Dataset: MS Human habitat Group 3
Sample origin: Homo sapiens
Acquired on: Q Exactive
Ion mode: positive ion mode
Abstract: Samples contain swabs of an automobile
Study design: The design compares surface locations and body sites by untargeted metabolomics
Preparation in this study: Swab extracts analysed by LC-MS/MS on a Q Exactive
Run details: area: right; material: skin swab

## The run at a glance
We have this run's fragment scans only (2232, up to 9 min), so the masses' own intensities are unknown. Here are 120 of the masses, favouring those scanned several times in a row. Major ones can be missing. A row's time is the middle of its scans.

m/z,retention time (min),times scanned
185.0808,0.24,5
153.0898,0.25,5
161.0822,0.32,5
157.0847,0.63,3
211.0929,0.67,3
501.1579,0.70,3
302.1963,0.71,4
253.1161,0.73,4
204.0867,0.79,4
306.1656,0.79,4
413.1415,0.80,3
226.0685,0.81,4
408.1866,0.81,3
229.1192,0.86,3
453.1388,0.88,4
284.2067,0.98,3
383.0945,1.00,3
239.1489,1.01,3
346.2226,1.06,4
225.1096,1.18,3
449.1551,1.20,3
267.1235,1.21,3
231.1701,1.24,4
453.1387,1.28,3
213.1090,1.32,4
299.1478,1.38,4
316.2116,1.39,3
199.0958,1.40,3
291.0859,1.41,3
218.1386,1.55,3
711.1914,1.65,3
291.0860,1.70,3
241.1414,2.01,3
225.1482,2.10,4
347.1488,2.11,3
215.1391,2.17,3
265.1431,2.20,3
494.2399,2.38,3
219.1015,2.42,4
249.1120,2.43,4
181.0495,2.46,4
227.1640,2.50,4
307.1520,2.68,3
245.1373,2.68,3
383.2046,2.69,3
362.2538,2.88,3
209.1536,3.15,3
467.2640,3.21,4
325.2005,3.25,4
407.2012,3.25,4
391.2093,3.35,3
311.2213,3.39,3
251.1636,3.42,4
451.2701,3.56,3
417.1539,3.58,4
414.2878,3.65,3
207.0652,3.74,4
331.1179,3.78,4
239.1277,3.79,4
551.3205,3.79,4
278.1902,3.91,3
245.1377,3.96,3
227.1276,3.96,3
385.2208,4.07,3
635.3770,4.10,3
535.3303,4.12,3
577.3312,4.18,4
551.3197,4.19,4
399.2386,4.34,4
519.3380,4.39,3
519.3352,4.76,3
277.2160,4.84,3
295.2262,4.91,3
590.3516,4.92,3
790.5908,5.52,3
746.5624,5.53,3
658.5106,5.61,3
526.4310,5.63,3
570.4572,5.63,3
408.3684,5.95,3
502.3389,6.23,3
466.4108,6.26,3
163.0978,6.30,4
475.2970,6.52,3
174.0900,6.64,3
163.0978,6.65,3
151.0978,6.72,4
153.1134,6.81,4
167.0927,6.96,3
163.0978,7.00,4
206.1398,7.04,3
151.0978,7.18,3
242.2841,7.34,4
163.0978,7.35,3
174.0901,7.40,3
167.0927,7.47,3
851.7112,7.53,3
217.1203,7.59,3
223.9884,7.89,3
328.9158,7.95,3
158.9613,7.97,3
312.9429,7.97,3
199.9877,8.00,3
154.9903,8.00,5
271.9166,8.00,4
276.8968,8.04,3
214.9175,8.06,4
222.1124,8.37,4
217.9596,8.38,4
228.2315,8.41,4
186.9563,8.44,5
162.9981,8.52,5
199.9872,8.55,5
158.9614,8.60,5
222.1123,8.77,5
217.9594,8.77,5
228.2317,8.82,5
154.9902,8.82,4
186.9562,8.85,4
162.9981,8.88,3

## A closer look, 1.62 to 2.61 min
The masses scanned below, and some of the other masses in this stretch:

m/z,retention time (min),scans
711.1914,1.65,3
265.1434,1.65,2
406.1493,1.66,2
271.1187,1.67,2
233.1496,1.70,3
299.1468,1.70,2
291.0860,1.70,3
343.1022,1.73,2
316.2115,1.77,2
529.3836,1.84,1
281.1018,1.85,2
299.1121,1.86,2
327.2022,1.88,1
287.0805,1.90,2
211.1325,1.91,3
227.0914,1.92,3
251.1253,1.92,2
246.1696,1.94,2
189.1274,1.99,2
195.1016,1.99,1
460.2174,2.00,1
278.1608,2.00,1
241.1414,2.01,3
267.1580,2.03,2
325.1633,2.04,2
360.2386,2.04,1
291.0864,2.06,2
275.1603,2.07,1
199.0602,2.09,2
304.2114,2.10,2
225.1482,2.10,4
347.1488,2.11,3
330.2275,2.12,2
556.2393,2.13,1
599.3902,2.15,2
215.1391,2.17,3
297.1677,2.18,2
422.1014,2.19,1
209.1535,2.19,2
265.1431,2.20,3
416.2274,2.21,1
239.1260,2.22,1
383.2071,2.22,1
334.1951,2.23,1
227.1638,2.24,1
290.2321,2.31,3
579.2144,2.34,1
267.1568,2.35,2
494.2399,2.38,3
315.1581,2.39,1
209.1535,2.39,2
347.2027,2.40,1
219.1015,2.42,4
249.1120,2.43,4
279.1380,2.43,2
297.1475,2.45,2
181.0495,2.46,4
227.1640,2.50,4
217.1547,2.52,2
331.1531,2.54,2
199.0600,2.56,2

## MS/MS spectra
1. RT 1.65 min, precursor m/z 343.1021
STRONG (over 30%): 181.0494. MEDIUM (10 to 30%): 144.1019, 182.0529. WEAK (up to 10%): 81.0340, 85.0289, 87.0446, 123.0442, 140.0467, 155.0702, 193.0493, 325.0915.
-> [M+H-H2O]+ of C15H20O10; a weak lead is COc1cc(C(=O)OCC2OC(O)C(O)C(O)C2O)cc(OC)c1O or something close to it.
Assigned peaks: 81.0340 C5H5O+; 85.0289 C4H5O2+; 87.0446 C4H7O2+; 123.0442 C7H7O2+; 155.0702 C8H11O3+ loss of C7H8O6; 181.0494 C9H9O4+ loss of C6H10O5; 193.0493 C10H9O4+ loss of C5H10O5; 325.0915 C15H17O8+ loss of H2O

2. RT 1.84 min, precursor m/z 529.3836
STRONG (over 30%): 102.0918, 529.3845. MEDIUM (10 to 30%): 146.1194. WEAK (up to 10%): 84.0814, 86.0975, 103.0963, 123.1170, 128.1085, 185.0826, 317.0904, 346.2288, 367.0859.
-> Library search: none. No confident formula. Small ions: 123.1170 C9H15+, 102.0918 C5H12NO+, 84.0814 C5H10N+.

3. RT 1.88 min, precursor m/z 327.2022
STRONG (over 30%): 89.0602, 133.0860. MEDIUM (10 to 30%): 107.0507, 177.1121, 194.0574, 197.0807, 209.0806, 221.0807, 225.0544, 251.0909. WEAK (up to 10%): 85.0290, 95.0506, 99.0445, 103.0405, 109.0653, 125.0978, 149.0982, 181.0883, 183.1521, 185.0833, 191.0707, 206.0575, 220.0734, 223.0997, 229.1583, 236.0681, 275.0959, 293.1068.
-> [M+H]+ of C14H30O8: heptaethylene glycol, OCCOCCOCCOCCOCCOCCOCCO. Class: Organooxygen compounds. This scan alone may not settle the call.
Structure candidates for C14H30O8 [M+H]+, most likely first: heptaethylene glycol, OCCOCCOCCOCCOCCOCCOCCO 93%; none of these 7%
Assigned peaks: 85.0290 C4H5O2+; 89.0602 C4H9O2+ (*CCOCCO); 99.0445 C5H7O2+; 109.0653 C7H9O+; 133.0860 C6H13O3+ (*CCOCCOCCO); 177.1121 C8H17O4+ (*CCOCCOCCOCCO)

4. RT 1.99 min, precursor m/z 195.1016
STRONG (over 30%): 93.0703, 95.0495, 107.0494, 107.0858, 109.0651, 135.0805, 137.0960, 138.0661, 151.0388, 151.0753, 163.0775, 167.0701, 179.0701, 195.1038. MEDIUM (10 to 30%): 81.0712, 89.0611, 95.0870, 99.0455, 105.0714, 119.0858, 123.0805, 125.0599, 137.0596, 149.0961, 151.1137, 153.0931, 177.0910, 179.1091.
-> C11H15O3+; most likely C11H14O3 as [M+H]+. No structure assigned.
Structure candidates for C11H14O3 [M+H]+, most likely first: Methoxyeugenol, C=CCc1cc(OC)c(O)c(OC)c1 14%; 5-methoxy-2-methyl-3,4-dihydro-2H-1-benzopyran-4-OL, COc1cccc2c1C(O)CC(C)O2 3%; none of these 83%
Assigned peaks: 93.0703 C7H9+ loss of C4H6O3; 95.0495 C6H7O+ loss of C5H8O2; 107.0494 C7H7O+ loss of C4H8O2; 107.0858 C8H11+ loss of C3H4O3; 109.0651 C7H9O+ loss of C4H6O2; 119.0858 C9H11+ loss of C2H4O3; 125.0599 C7H9O2+ loss of C4H6O; 137.0596 C8H9O2+ loss of C3H6O; 137.0960 C9H13O+ loss of C2H2O2; 149.0961 C10H13O+ loss of CH2O2; 151.0388 C8H7O3+ loss of C3H8; 151.0753 C9H11O2+ loss of C2H4O; 167.0701 C9H11O3+ loss of C2H4; 177.0910 C11H13O2+ loss of H2O; 179.0701 C10H11O3+ loss of CH4; 195.1038 C11H15O3+ (precursor)

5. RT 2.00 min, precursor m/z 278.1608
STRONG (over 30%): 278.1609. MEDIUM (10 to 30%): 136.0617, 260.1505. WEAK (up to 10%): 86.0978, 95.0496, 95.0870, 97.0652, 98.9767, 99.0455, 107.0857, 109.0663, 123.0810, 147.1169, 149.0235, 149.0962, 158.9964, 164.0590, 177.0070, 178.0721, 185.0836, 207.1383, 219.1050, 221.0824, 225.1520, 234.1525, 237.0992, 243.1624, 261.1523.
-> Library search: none. Ranked ion formulas (unconfirmed): C13H20N5O2+, score 0.71. The first would be C13H19N5O2 as [M+H]+. If C13H20N5O2+: assigned product ions: 260.1505 C13H18N5O+, 178.0721 C7H8N5O+, 149.0962 C10H13O+, 136.0617 C5H6N5+, 107.0857 C8H11+, 97.0652 C6H9O+, 95.0496 C6H7O+. Precursor loses H2O to 260.1505.

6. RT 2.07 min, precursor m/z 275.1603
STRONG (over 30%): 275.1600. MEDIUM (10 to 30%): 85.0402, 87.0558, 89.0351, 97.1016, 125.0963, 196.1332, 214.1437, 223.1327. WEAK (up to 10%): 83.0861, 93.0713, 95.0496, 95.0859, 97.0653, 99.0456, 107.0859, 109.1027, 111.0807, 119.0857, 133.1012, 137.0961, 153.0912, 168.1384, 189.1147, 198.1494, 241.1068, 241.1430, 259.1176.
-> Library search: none. Ranked ion formulas (unconfirmed): C12H23N2O5+, score 0.29. Small ions: 168.1384 C10H18NO+, 137.0961 C9H13O+, 133.1012 C10H13+, 119.0857 C9H11+, 111.0807 C7H11O+, 107.0859 C8H11+, 97.1016 C7H13+, 97.0653 C6H9O+, 95.0859 C7H11+, 95.0496 C6H7O+, 87.0558 C3H7N2O+, 85.0402 C3H5N2O+, 83.0861 C6H11+.

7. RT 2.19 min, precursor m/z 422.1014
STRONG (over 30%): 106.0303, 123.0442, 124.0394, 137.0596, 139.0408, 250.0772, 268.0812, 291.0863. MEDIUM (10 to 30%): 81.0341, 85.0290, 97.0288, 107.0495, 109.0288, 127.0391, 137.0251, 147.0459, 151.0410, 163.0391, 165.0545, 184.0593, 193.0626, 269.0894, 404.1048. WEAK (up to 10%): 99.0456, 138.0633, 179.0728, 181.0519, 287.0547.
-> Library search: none. No confident formula. Small ions: 127.0391 C6H7O3+, 124.0394 C6H6NO2+, 123.0442 C7H7O2+, 109.0288 C6H5O2+, 107.0495 C7H7O+, 97.0288 C5H5O2+, 85.0290 C4H5O2+, 81.0341 C5H5O+.

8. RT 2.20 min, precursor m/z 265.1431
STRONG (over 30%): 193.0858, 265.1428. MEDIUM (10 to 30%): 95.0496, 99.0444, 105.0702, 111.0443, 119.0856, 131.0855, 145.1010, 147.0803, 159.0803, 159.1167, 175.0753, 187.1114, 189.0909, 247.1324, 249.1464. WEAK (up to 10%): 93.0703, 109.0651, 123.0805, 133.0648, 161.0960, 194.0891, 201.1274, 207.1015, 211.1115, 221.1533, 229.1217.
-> Composition C15H21O4+; not identified further.
Assigned peaks: 93.0703 C7H9+ loss of C8H12O4; 95.0496 C6H7O+ loss of C9H14O3; 99.0444 C5H7O2+ loss of C10H14O2; 105.0702 C8H9+ loss of C7H12O4; 109.0651 C7H9O+ loss of C8H12O3; 111.0443 C6H7O2+ loss of C9H14O2; 119.0856 C9H11+ loss of C6H10O4; 131.0855 C10H11+ loss of C5H10O4; 133.0648 C9H9O+ loss of C6H12O3; 145.1010 C11H13+ loss of C4H8O4; 147.0803 C10H11O+ loss of C5H10O3; 159.0803 C11H11O+ loss of C4H10O3; 159.1167 C12H15+ loss of C3H6O4; 161.0960 C11H13O+ loss of C4H8O3; 175.0753 C11H11O2+ loss of C4H10O2; 187.1114 C13H15O+ loss of C2H6O3; 189.0909 C12H13O2+ loss of C3H8O2; 193.0858 C11H13O3+ loss of C4H8O; 201.1274 C14H17O+ loss of CH2O2 + H2O; 207.1015 C12H15O3+ loss of C3H6O; 211.1115 C15H15O+ loss of 3 H2O; 221.1533 C14H21O2+ loss of CO2; 229.1217 C15H17O2+ loss of 2 H2O; 247.1324 C15H19O3+ loss of H2O; 265.1428 C15H21O4+ (precursor)

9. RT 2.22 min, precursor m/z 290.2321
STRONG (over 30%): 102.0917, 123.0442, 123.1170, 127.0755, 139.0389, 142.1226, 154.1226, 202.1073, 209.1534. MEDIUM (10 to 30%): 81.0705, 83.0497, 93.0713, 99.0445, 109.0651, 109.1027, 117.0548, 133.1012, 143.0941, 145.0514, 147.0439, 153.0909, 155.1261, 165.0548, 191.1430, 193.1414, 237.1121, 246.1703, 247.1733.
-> Tentative composition C15H32NO4+. This scan alone may not settle the call.
Assigned peaks: 81.0705 C6H9+; 83.0497 C5H7O+; 99.0445 C5H7O2+; 102.0917 C5H12NO+ loss of C10H20O3; 109.0651 C7H9O+; 117.0548 C5H9O3+ loss of C10H23NO; 123.0442 C7H7O2+; 123.1170 C9H15+; 127.0755 C7H11O2+; 133.1012 C10H13+; 142.1226 C8H16NO+ loss of C7H16O3; 153.0909 C9H13O2+; 154.1226 C9H16NO+; 191.1430 C13H19O+; 209.1534 C13H21O2+; 246.1703 C12H24NO4+ loss of C3H8

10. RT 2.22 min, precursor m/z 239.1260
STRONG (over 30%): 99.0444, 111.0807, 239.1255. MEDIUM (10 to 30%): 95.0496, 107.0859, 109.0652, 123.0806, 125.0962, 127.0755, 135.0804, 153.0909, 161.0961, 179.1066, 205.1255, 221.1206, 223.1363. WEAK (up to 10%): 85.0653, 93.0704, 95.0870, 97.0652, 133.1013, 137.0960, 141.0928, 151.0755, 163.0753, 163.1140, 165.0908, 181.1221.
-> Tentative composition C11H20NaO4+. This ion alone may not settle the call.
Assigned peaks: 85.0653 C5H9O+ loss of C6H11NaO3; 93.0704 C7H9+; 95.0496 C6H7O+; 97.0652 C6H9O+ loss of C5H11NaO3; 99.0444 C5H7O2+ loss of C6H13NaO2; 107.0859 C8H11+; 109.0652 C7H9O+; 111.0807 C7H11O+ loss of C4H9NaO3; 127.0755 C7H11O2+ loss of C4H9NaO2; 133.1013 C10H13+; 137.0960 C9H13O+; 151.0755 C9H11O2+; 153.0909 C9H13O2+; 161.0961 C11H13O+; 165.0908 C10H13O2+; 179.1066 C11H15O2+; 181.1221 C11H17O2+; 239.1255 C11H20NaO4+ (precursor)

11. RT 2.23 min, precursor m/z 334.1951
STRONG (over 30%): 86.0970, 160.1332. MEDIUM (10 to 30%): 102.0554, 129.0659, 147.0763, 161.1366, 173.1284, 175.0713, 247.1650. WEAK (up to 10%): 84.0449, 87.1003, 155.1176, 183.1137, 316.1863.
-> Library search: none. No confident formula. Small ions: 160.1332 C8H18NO2+, 129.0659 C5H9N2O2+, 102.0554 C4H8NO2+, 86.0970 C5H12N+, 84.0449 C4H6NO+.

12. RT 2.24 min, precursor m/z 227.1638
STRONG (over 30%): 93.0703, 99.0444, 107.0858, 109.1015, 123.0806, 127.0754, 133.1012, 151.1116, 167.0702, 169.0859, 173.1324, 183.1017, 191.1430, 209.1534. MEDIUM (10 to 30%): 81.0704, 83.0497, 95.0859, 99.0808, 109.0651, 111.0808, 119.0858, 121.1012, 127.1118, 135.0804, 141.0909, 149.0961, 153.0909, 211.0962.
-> C13H23O3+; most likely C13H22O3 as [M+H]+. No structure assigned.
Assigned peaks: 81.0704 C6H9+ loss of C7H14O3; 83.0497 C5H7O+ loss of C8H16O2; 93.0703 C7H9+ loss of C6H14O3; 95.0859 C7H11+ loss of C6H12O3; 99.0444 C5H7O2+ loss of C8H16O; 99.0808 C6H11O+ loss of C7H12O2; 107.0858 C8H11+ loss of C5H12O3; 109.0651 C7H9O+ loss of C6H14O2; 109.1015 C8H13+ loss of C5H10O3; 111.0808 C7H11O+ loss of C6H12O2; 119.0858 C9H11+; 127.0754 C7H11O2+ loss of C6H12O; 127.1118 C8H15O+ loss of C5H8O2; 133.1012 C10H13+; 141.0909 C8H13O2+ loss of C5H10O; 149.0961 C10H13O+; 151.1116 C10H15O+ loss of C3H8O2; 153.0909 C9H13O2+ loss of C4H10O; 169.0859 C9H13O3+ loss of C4H10; 173.1324 C13H17+ loss of 3 H2O; 183.1017 C10H15O3+ loss of C3H8; 191.1430 C13H19O+ loss of 2 H2O; 209.1534 C13H21O2+ loss of H2O

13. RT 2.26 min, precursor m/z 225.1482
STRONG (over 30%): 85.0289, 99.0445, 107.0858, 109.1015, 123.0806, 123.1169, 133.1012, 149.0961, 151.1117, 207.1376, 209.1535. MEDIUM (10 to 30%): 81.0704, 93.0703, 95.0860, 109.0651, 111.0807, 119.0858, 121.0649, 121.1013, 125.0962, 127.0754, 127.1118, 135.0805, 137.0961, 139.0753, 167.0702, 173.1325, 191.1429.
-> Composition C13H21O3+; not identified further.
Assigned peaks: 81.0704 C6H9+ loss of C7H12O3; 85.0289 C4H5O2+ loss of C9H16O; 93.0703 C7H9+ loss of C6H12O3; 95.0860 C7H11+ loss of C6H10O3; 99.0445 C5H7O2+ loss of C8H14O; 107.0858 C8H11+ loss of C5H10O3; 109.0651 C7H9O+ loss of C6H12O2; 109.1015 C8H13+ loss of C5H8O3; 111.0807 C7H11O+ loss of C6H10O2; 119.0858 C9H11+ loss of C4H10O3; 121.0649 C8H9O+ loss of C5H12O2; 123.1169 C9H15+ loss of C4H6O3; 127.0754 C7H11O2+ loss of C6H10O; 127.1118 C8H15O+ loss of C5H6O2; 133.1012 C10H13+ loss of C3H8O3; 137.0961 C9H13O+ loss of C4H8O2; 139.0753 C8H11O2+ loss of C5H10O; 149.0961 C10H13O+ loss of C3H8O2; 151.1117 C10H15O+ loss of C3H6O2; 167.0702 C9H11O3+ loss of C4H10; 207.1376 C13H19O2+ loss of H2O

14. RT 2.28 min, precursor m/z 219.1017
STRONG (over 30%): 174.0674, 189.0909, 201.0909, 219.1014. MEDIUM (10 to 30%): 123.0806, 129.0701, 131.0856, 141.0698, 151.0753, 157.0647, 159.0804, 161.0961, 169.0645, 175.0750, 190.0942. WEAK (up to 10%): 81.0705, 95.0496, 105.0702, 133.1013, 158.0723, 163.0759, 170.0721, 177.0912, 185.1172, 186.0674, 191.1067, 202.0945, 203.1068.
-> Composition C13H15O3+; not identified further.
Assigned peaks: 81.0705 C6H9+ loss of C7H6O3; 95.0496 C6H7O+ loss of C7H8O2; 105.0702 C8H9+ loss of C5H6O3; 129.0701 C10H9+ loss of C3H6O3; 131.0856 C10H11+ loss of C3H4O3; 133.1013 C10H13+ loss of C3H2O3; 141.0698 C11H9+ loss of C2H6O3; 151.0753 C9H11O2+ loss of C4H4O; 157.0647 C11H9O+ loss of C2H6O2; 159.0804 C11H11O+ loss of C2H4O2; 161.0961 C11H13O+ loss of C2H2O2; 163.0759 C10H11O2+ loss of C3H4O; 169.0645 C12H9O+; 174.0674 C11H10O2+•; 175.0750 C11H11O2+ loss of C2H4O; 177.0912 C11H13O2+ loss of C2H2O; 189.0909 C12H13O2+ loss of CH2O; 191.1067 C12H15O2+ loss of CO; 201.0909 C13H13O2+ loss of H2O; 219.1014 C13H15O3+ (precursor)

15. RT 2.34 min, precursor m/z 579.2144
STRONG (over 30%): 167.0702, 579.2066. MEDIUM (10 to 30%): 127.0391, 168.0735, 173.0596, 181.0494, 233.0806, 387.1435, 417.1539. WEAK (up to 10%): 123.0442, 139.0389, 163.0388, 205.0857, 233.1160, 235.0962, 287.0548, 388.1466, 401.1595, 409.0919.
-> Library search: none. Ranked ion formulas (unconfirmed): C22H35N4O14+, score 0.10. Small ions: 139.0389 C7H7O3+, 127.0391 C6H7O3+, 123.0442 C7H7O2+.

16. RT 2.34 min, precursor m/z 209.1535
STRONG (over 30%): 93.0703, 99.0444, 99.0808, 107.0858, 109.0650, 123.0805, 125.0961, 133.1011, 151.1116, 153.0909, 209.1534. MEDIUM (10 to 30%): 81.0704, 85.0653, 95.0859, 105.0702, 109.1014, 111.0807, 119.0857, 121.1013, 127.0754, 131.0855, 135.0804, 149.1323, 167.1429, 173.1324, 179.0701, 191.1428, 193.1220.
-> Composition C13H21O2+; not identified further.
Assigned peaks: 81.0704 C6H9+ loss of C7H12O2; 85.0653 C5H9O+ loss of C8H12O; 93.0703 C7H9+ loss of C6H12O2; 95.0859 C7H11+ loss of C6H10O2; 99.0444 C5H7O2+ loss of C8H14; 99.0808 C6H11O+ loss of C7H10O; 105.0702 C8H9+ loss of C5H12O2; 107.0858 C8H11+ loss of C5H10O2; 109.0650 C7H9O+ loss of C6H12O; 109.1014 C8H13+ loss of C5H8O2; 111.0807 C7H11O+ loss of C6H10O; 119.0857 C9H11+ loss of C4H10O2; 127.0754 C7H11O2+ loss of C6H10; 131.0855 C10H11+; 133.1011 C10H13+ loss of C3H8O2; 149.1323 C11H17+ loss of C2H4O2; 151.1116 C10H15O+ loss of C3H6O; 153.0909 C9H13O2+ loss of C4H8; 167.1429 C11H19O+ loss of C2H2O; 173.1324 C13H17+ loss of 2 H2O; 191.1428 C13H19O+ loss of H2O; 193.1220 C12H17O2+ loss of CH4; 209.1534 C13H21O2+ (precursor)

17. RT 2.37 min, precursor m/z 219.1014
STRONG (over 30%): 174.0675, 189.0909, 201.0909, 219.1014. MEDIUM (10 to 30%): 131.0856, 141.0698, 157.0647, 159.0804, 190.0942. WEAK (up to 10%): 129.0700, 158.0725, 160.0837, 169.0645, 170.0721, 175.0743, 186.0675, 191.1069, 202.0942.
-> Composition C13H15O3+; not identified further. Possibly formed in the source.
Assigned peaks: 129.0700 C10H9+ loss of C3H6O3; 131.0856 C10H11+ loss of C3H4O3; 141.0698 C11H9+ loss of C2H6O3; 157.0647 C11H9O+ loss of C2H6O2; 159.0804 C11H11O+ loss of C2H4O2; 169.0645 C12H9O+; 174.0675 C11H10O2+•; 189.0909 C12H13O2+ loss of CH2O; 191.1069 C12H15O2+ loss of CO; 201.0909 C13H13O2+ loss of H2O; 219.1014 C13H15O3+ (precursor)

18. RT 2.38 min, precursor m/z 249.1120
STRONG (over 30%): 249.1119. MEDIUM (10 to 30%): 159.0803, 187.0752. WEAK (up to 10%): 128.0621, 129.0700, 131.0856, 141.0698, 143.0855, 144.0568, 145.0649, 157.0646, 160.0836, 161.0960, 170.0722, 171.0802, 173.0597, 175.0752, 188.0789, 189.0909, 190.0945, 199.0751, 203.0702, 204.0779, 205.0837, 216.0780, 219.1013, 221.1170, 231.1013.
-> Composition C14H17O4+; not identified further. Possibly formed in the source.
Assigned peaks: 128.0621 C10H8+•; 129.0700 C10H9+ loss of C4H8O4; 131.0856 C10H11+ loss of C4H6O4; 141.0698 C11H9+ loss of C3H8O4; 143.0855 C11H11+ loss of C3H6O4; 144.0568 C10H8O+•; 145.0649 C10H9O+ loss of C4H8O3; 157.0646 C11H9O+ loss of C3H8O3; 159.0803 C11H11O+ loss of C3H6O3; 161.0960 C11H13O+ loss of C3H4O3; 170.0722 C12H10O+•; 171.0802 C12H11O+ loss of C2H6O3; 173.0597 C11H9O2+ loss of C3H8O2; 175.0752 C11H11O2+ loss of C3H6O2; 187.0752 C12H11O2+ loss of C2H6O2; 189.0909 C12H13O2+ loss of C2H4O2; 199.0751 C13H11O2+; 203.0702 C12H11O3+ loss of C2H6O; 204.0779 C12H12O3+•; 216.0780 C13H12O3+•; 219.1013 C13H15O3+ loss of CH2O; 221.1170 C13H17O3+ loss of CO; 231.1013 C14H15O3+ loss of H2O; 249.1119 C14H17O4+ (precursor)

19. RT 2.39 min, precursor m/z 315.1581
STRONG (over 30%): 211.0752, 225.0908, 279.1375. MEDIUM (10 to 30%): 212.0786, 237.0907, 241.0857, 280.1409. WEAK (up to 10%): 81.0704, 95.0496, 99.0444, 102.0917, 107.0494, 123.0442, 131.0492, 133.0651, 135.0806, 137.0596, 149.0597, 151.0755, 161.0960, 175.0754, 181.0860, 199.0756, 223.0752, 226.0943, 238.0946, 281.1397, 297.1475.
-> [M+H]+ of C19H22O4; a weak lead is Oc1ccc2cc1Oc1ccc(cc1)CCC(O)CC(O)CC2 or something close to it.
Structure candidates for C19H22O4 [M+H]+, most likely first: Oc1ccc2cc1Oc1ccc(cc1)CCC(O)CC(O)CC2 32%; Oc1ccc2cc1Oc1ccc(cc1)CCCCC(O)C(O)C2 (in silico) 4%; Oc1ccc2cc1Oc1ccc(cc1)C(O)CCCC(O)CC2 4%; Oc1ccc2cc1Oc1ccc(cc1)C(O)CC(O)CCCC2 3%; none of these 57%
Assigned peaks: 81.0704 C6H9+; 95.0496 C6H7O+; 99.0444 C5H7O2+; 107.0494 C7H7O+; 123.0442 C7H7O2+ loss of C12H16O2; 131.0492 C9H7O+ loss of C10H16O3; 133.0651 C9H9O+ loss of C10H14O3; 137.0596 C8H9O2+ loss of C11H14O2; 149.0597 C9H9O2+ loss of C10H14O2; 151.0755 C9H11O2+ loss of C10H12O2; 161.0960 C11H13O+ loss of C8H10O3; 175.0754 C11H11O2+ loss of C8H12O2; 181.0860 C10H13O3+ loss of C9H10O; 199.0756 C13H11O2+ loss of C6H12O2; 211.0752 C14H11O2+ loss of C5H12O2; 225.0908 C15H13O2+ loss of C4H10O2; 237.0907 C16H13O2+; 241.0857 C15H13O3+ loss of C4H10O; 279.1375 C19H19O2+ loss of 2 H2O

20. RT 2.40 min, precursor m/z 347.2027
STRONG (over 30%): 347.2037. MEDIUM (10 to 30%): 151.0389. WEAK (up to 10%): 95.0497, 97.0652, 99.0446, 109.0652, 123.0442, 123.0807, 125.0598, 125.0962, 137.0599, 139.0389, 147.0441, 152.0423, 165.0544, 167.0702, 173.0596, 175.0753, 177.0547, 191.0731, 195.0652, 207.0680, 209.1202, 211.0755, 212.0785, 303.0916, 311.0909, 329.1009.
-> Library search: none. No confident formula. Small ions: 139.0389 C7H7O3+, 125.0598 C7H9O2+, 123.0442 C7H7O2+, 109.0652 C7H9O+, 99.0446 C5H7O2+, 97.0652 C6H9O+, 95.0497 C6H7O+.

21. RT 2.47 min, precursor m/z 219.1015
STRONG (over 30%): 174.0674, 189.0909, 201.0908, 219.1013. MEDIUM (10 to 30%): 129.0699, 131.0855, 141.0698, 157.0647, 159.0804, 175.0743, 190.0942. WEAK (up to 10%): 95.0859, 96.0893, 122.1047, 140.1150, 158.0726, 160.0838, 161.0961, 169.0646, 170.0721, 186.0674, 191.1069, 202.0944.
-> Composition C13H15O3+; not identified further.
Assigned peaks: 95.0859 C7H11+ loss of C6H4O3; 129.0699 C10H9+ loss of C3H6O3; 131.0855 C10H11+ loss of C3H4O3; 141.0698 C11H9+ loss of C2H6O3; 157.0647 C11H9O+ loss of C2H6O2; 159.0804 C11H11O+ loss of C2H4O2; 161.0961 C11H13O+ loss of C2H2O2; 169.0646 C12H9O+; 174.0674 C11H10O2+•; 189.0909 C12H13O2+ loss of CH2O; 191.1069 C12H15O2+ loss of CO; 201.0908 C13H13O2+ loss of H2O; 219.1013 C13H15O3+ (precursor)

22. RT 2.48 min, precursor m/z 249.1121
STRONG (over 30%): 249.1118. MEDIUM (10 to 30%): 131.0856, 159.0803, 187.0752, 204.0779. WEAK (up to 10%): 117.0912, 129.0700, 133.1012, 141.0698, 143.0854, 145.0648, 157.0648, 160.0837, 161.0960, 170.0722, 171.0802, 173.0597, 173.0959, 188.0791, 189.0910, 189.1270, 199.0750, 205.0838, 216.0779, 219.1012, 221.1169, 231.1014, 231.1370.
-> Composition C14H17O4+; not identified further.
Assigned peaks: 117.0912 C6H13O2+ loss of C8H4O2; 129.0700 C10H9+ loss of C4H8O4; 131.0856 C10H11+ loss of C4H6O4; 133.1012 C10H13+ loss of C4H4O4; 141.0698 C11H9+ loss of C3H8O4; 143.0854 C11H11+ loss of C3H6O4; 145.0648 C10H9O+ loss of C4H8O3; 157.0648 C11H9O+ loss of C3H8O3; 159.0803 C11H11O+ loss of C3H6O3; 161.0960 C11H13O+ loss of C3H4O3; 170.0722 C12H10O+•; 171.0802 C12H11O+ loss of C2H6O3; 173.0597 C11H9O2+ loss of C3H8O2; 173.0959 C12H13O+ loss of C2H4O3; 187.0752 C12H11O2+ loss of C2H6O2; 189.0910 C12H13O2+ loss of C2H4O2; 199.0750 C13H11O2+; 204.0779 C12H12O3+•; 216.0779 C13H12O3+•; 219.1012 C13H15O3+ loss of CH2O; 221.1169 C13H17O3+ loss of CO; 231.1014 C14H15O3+ loss of H2O; 249.1118 C14H17O4+ (precursor)

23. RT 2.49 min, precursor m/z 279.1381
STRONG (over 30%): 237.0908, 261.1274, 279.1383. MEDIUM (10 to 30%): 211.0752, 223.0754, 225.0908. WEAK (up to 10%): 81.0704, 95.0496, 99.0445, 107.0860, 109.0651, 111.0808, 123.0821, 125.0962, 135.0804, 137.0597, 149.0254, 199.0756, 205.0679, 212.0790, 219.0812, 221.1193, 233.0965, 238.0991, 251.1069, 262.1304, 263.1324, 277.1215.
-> Comes out with scan 19, and the two masses fit one molecule, C19H22O4, as [M+H]+ there and [M+H-2H2O]+ here. So this ion is probably C19H19O2+.
Assigned peaks: 81.0704 C6H9+ loss of C13H10O2; 95.0496 C6H7O+ loss of C13H12O; 99.0445 C5H7O2+ loss of C14H12; 107.0860 C8H11+ loss of C11H8O2; 109.0651 C7H9O+ loss of C12H10O; 111.0808 C7H11O+ loss of C12H8O; 137.0597 C8H9O2+ loss of C11H10; 199.0756 C13H11O2+ loss of C6H8; 211.0752 C14H11O2+ loss of C5H8; 219.0812 C16H11O+ loss of C3H8O; 223.0754 C15H11O2+ loss of C4H8; 225.0908 C15H13O2+ loss of C4H6; 233.0965 C17H13O+ loss of C2H6O; 237.0908 C16H13O2+ loss of C3H6; 238.0991 C16H14O2+•; 251.1069 C17H15O2+ loss of C2H4; 261.1274 C19H17O+ loss of H2O; 279.1383 C19H19O2+ (precursor)

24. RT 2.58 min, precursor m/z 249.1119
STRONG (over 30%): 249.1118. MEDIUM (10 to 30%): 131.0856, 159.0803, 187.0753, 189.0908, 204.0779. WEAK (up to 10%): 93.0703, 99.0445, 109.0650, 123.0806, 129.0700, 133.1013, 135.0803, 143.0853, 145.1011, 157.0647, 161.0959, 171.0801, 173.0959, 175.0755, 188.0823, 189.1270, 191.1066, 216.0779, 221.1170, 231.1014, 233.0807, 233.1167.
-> Composition C14H17O4+; not identified further.
Assigned peaks: 93.0703 C7H9+ loss of C7H8O4; 99.0445 C5H7O2+ loss of C9H10O2; 109.0650 C7H9O+ loss of C7H8O3; 129.0700 C10H9+ loss of C4H8O4; 131.0856 C10H11+ loss of C4H6O4; 133.1013 C10H13+ loss of C4H4O4; 143.0853 C11H11+ loss of C3H6O4; 145.1011 C11H13+ loss of C3H4O4; 157.0647 C11H9O+ loss of C3H8O3; 159.0803 C11H11O+ loss of C3H6O3; 161.0959 C11H13O+ loss of C3H4O3; 171.0801 C12H11O+ loss of C2H6O3; 173.0959 C12H13O+ loss of C2H4O3; 175.0755 C11H11O2+ loss of C3H6O2; 187.0753 C12H11O2+ loss of C2H6O2; 189.0908 C12H13O2+ loss of C2H4O2; 191.1066 C12H15O2+ loss of C2H2O2; 204.0779 C12H12O3+•; 216.0779 C13H12O3+•; 221.1170 C13H17O3+ loss of CO; 231.1014 C14H15O3+ loss of H2O; 233.0807 C13H13O4+ loss of CH4; 249.1118 C14H17O4+ (precursor)

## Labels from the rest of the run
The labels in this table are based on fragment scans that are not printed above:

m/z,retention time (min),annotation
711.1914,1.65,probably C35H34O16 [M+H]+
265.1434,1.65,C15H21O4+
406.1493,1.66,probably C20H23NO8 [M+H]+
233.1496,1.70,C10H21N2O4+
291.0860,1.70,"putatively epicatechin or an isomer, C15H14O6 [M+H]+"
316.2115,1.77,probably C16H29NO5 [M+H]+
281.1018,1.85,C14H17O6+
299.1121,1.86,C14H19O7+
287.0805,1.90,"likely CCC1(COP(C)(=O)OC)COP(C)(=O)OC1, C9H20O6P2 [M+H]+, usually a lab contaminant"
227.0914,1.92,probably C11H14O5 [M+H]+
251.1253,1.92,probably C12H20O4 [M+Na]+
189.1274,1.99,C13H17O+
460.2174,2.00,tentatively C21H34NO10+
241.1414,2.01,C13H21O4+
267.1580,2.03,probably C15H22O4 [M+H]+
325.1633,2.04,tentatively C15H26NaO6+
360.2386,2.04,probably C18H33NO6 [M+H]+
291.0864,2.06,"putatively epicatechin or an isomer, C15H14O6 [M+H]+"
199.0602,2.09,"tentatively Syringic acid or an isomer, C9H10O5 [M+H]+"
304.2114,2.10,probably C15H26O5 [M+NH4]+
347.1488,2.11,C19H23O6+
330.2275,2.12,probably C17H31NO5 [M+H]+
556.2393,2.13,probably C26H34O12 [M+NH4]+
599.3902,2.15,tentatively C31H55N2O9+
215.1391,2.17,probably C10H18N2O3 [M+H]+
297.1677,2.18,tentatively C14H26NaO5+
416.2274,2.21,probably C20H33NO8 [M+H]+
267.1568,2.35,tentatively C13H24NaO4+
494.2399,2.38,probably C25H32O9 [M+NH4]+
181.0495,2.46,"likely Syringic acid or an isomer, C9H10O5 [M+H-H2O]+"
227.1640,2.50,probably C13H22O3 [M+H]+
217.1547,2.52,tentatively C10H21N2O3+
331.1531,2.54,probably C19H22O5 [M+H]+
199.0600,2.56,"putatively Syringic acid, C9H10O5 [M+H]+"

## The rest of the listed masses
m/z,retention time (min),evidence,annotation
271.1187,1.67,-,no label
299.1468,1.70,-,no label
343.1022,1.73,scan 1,"tentatively COc1cc(C(=O)OCC2OC(O)C(O)C(O)C2O)cc(OC)c1O or an isomer, C15H20O10 [M+H-H2O]+"
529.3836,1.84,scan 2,no label
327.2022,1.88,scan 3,"likely heptaethylene glycol, C14H30O8 [M+H]+, usually a lab contaminant"
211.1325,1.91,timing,probably [M+H-H2O]+ of the molecule that gives 251.1253 (C12H20O4)
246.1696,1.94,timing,probably [M+NH4]+ of the molecule that gives 251.1253 (C12H20O4)
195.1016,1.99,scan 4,probably C11H14O3 [M+H]+
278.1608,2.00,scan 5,no label
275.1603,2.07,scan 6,no label
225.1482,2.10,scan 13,C13H21O3+
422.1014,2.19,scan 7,no label
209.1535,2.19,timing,probably [M+H-H2O]+ of the molecule that gives 227.1638 (C13H22O3)
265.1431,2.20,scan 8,C15H21O4+
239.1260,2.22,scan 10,tentatively C11H20NaO4+
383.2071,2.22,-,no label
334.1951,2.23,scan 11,no label
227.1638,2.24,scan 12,probably C13H22O3 [M+H]+
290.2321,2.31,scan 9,tentatively C15H32NO4+
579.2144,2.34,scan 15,no label
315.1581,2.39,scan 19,"tentatively Oc1ccc2cc1Oc1ccc(cc1)CCC(O)CC(O)CC2 or an isomer, C19H22O4 [M+H]+"
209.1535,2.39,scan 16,C13H21O2+
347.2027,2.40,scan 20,no label
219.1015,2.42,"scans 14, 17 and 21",C13H15O3+
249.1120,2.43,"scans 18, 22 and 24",C14H17O4+
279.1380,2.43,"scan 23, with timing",probably [M+H-2H2O]+ of the molecule that gives 315.1581 (tentatively Oc1ccc2cc1Oc1ccc(cc1)CCC(O)CC(O)CC2 or an isomer)
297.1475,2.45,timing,probably [M+H-H2O]+ of the molecule that gives 315.1581 (tentatively Oc1ccc2cc1Oc1ccc(cc1)CCC(O)CC(O)CC2 or an isomer)

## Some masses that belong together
- At 1.92 min, 3 masses probably come from one molecule, C12H20O4: 251.1253 [M+Na]+, 246.1696 [M+NH4]+ and 211.1325 [M+H-H2O]+.
- At 2.24 min, 2 masses probably come from one molecule, C13H22O3: 227.1638 [M+H]+ and 209.1535 [M+H-H2O]+.
- At 2.39 min, 3 masses probably come from one molecule, tentatively Oc1ccc2cc1Oc1ccc(cc1)CCC(O)CC(O)CC2 or an isomer (C19H22O4): 315.1581 [M+H]+, 297.1475 [M+H-H2O]+ and 279.1380 [M+H-2H2O]+.